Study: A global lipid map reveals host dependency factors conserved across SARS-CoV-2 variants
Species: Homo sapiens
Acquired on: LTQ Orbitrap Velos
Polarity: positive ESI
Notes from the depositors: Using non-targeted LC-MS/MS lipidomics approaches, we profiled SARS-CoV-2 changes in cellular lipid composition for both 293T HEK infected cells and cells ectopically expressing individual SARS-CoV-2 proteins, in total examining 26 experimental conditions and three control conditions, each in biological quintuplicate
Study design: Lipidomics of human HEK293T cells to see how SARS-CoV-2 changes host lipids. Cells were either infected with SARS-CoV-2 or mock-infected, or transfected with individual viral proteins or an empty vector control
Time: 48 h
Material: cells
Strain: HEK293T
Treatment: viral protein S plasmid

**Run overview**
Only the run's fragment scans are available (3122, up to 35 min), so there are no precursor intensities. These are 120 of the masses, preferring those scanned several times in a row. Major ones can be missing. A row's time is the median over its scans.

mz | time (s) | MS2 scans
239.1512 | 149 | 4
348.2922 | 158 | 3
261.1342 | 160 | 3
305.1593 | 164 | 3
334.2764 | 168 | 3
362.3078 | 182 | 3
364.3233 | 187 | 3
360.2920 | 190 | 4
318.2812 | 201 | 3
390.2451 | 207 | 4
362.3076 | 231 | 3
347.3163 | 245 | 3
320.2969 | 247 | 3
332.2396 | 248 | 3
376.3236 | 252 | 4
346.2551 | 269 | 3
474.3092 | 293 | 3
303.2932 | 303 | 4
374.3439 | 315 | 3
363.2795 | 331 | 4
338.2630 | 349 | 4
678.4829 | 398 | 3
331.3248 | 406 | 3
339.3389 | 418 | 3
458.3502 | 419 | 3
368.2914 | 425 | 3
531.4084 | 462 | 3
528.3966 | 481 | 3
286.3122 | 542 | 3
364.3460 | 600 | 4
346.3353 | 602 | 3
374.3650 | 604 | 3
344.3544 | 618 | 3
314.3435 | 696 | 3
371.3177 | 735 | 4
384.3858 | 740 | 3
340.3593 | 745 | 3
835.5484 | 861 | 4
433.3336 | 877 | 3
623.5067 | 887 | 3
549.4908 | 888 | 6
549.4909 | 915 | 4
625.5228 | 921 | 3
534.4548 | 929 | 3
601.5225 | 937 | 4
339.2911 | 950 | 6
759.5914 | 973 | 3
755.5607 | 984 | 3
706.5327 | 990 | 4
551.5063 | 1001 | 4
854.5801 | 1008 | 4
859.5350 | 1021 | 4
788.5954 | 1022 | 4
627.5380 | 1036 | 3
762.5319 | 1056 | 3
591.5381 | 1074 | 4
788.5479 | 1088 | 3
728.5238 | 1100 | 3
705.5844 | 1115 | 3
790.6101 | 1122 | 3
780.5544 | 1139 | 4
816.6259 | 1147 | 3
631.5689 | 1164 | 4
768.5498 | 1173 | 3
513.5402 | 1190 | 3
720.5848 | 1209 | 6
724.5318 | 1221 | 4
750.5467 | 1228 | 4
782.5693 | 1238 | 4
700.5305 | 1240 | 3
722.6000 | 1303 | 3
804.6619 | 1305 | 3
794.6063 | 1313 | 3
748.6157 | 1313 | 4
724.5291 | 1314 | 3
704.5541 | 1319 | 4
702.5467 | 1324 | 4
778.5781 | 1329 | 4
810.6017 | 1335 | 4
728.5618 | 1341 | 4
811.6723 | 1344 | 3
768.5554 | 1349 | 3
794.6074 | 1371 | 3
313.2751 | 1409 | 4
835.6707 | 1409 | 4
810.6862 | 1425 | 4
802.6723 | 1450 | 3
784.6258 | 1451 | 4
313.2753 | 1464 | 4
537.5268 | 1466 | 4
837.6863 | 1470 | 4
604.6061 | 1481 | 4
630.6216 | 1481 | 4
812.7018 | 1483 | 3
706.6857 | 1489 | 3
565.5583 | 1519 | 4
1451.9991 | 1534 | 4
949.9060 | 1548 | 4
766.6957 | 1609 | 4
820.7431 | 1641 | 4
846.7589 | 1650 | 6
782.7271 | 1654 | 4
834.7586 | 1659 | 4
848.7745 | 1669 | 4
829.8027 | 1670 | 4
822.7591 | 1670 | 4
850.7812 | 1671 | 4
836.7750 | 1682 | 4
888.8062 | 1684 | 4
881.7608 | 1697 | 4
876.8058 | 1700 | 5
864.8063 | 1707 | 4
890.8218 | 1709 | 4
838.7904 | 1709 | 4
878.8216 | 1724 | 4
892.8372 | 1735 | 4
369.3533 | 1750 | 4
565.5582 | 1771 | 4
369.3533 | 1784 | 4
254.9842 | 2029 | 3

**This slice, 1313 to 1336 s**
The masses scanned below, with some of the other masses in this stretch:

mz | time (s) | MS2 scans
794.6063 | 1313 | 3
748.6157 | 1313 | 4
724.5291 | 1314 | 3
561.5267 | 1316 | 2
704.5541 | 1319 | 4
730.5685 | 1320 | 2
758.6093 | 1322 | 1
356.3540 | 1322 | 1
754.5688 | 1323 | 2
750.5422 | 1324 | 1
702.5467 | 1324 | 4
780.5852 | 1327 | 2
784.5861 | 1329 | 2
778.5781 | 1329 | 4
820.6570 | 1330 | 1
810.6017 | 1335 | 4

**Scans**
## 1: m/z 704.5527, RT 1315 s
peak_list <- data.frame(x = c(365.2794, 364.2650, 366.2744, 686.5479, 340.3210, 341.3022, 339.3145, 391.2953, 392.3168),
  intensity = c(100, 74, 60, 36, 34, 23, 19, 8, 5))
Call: Best ion formula, uncertain: C39H77NO7P+. What was isolated is the M+2 isotope of that ion.

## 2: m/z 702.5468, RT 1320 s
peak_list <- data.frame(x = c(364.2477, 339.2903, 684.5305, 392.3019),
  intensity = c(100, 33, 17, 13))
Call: Best ion formula, uncertain: C39H77NO7P+. A better scan would help confirm this.

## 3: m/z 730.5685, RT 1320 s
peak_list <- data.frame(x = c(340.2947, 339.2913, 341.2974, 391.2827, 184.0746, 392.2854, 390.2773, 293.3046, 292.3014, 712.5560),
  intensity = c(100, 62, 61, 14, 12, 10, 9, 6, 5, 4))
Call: Best ion formula, uncertain: C41H79NO7P+. What was isolated is the M+2 isotope of that ion.

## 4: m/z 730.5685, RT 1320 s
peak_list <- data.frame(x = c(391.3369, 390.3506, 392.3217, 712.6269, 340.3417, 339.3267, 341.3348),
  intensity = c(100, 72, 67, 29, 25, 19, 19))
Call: Candidate ion formulas, none certain: C41H82NO5P2+ 0.10.

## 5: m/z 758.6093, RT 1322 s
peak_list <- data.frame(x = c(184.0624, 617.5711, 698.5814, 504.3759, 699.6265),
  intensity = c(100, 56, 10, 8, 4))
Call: Best ion formula, uncertain: C43H85NO7P+. A better scan would help confirm this.
Fragment ions:
- 184.0624 C8H10NO4+

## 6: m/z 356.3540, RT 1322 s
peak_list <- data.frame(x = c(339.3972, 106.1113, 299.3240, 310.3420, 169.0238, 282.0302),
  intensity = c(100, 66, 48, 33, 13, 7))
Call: Best ion formula, uncertain: C22H46NO2+. Much of the strong signal is not assigned to this ion.

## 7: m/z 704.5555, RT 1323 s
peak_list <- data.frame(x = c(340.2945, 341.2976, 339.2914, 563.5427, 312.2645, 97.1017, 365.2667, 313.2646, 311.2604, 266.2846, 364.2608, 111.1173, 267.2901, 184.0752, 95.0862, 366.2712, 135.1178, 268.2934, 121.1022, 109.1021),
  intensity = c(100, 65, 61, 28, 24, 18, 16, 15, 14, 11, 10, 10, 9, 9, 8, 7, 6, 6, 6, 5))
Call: By mass alone: 135.1178 C10H15+, 121.1022 C9H13+, 111.1173 C8H15+, 109.1021 C8H13+, 97.1017 C7H13+, 95.0862 C7H11+.

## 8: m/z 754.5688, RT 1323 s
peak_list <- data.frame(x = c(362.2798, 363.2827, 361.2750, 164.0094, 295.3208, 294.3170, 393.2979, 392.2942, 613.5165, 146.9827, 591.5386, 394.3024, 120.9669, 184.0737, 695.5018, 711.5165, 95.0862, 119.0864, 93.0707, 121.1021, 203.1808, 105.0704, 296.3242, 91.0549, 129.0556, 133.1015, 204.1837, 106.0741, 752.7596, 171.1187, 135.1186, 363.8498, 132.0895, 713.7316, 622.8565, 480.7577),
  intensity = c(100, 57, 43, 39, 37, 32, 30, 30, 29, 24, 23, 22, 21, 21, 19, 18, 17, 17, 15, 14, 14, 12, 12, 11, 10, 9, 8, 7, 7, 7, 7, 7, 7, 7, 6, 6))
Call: By mass alone: 133.1015 C10H13+, 129.0556 C6H9O3+, 121.1021 C9H13+, 119.0864 C9H11+, 105.0704 C8H9+, 95.0862 C7H11+, 93.0707 C7H9+, 91.0549 C7H7+.

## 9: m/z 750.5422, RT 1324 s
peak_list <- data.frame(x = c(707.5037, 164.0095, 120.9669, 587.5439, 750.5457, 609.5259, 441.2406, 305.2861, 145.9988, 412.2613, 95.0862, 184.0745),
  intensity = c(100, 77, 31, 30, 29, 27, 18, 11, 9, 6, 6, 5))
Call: A weak lead: PE O-36:3, C41H78NO7P, [M+Na]+. Another ion of the same compound would help confirm this.
Fragment ions:
- 95.0862 C7H11+
- 145.9988 C2H6NNaO3P+
- 164.0095 C2H8NNaO4P+
- 305.2861 C21H37O+
- 412.2613 C20H40NNaO4P+
- 441.2406 C21H39NaO6P+
- 587.5439 C39H71O3+
- 707.5037 C39H73NaO7P+ (C2H5N lost)
- 750.5457 precursor

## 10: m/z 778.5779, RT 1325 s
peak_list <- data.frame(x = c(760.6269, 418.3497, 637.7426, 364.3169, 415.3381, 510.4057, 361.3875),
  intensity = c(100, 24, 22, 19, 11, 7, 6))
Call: Best ion formula, uncertain: C45H81NO7P+. Much of the strong signal is not assigned to this ion.

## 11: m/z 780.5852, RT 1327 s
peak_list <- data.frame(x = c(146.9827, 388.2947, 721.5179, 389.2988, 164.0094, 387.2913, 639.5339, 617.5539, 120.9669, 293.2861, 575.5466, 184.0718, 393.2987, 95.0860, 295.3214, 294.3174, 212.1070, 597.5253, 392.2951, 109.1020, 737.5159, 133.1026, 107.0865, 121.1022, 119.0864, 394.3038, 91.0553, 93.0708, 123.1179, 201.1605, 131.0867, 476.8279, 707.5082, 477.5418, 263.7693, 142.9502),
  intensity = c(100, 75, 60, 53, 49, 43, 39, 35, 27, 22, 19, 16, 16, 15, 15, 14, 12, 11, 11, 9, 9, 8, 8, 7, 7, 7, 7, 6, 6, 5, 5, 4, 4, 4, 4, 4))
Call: By mass alone: 123.1179 C9H15+, 121.1022 C9H13+, 119.0864 C9H11+, 109.1020 C8H13+, 107.0865 C8H11+, 95.0860 C7H11+, 93.0708 C7H9+, 91.0553 C7H7+.

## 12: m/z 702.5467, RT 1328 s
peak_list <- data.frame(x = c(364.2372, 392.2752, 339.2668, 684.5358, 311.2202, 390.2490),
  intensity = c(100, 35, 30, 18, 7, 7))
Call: Best ion formula, uncertain: C39H77NO7P+. A better scan would help confirm this.

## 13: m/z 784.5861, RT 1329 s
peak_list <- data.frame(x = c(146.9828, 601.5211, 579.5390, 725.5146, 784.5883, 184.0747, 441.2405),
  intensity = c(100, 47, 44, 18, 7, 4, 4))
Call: Best ion formula, uncertain: C42H84NNaO8P+. Likely class: Glycerophospholipids.
Fragment ions:
- 146.9828 C2H5NaO4P+
- 441.2405 C21H39NaO6P+
- 579.5390 C37H71O4+
- 725.5146 C39H75NaO8P+ (C3H9N lost)
- 784.5883 precursor

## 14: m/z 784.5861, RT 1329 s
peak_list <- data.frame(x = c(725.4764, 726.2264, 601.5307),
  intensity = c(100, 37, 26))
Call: Best ion formula, uncertain: C42H84NNaO8P+. A better scan would help confirm this. Much of the strong signal is not assigned to this ion.

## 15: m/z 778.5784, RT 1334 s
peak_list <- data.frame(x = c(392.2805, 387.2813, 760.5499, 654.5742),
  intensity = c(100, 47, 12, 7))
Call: Best ion formula, uncertain: C45H81NO7P+. Likely class: Glycerophospholipids. A better scan would help confirm this.
Fragment ions:
- 392.2805 C23H38NO4+

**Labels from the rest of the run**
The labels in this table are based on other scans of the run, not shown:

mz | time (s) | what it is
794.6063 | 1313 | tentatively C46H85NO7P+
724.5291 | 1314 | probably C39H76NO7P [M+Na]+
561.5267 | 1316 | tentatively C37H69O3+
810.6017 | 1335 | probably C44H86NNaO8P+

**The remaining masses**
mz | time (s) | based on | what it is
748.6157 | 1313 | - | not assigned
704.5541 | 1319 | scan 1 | perhaps an isotope peak of C39H77NO7P+
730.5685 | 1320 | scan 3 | perhaps an isotope peak of C41H79NO7P+
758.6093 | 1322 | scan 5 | tentatively C43H85NO7P+
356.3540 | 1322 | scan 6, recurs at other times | tentatively C22H46NO2+ (the spectrum may be mixed) (perhaps background, or a peak's tail)
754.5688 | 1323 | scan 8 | not assigned
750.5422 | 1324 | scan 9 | tentatively PE O-36:3, C41H78NO7P [M+Na]+
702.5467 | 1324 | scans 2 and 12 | tentatively C39H77NO7P+
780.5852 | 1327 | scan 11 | not assigned
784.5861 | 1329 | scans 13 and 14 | tentatively C42H84NNaO8P+
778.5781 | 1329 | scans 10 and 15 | tentatively C45H81NO7P+ (the spectrum may be mixed)
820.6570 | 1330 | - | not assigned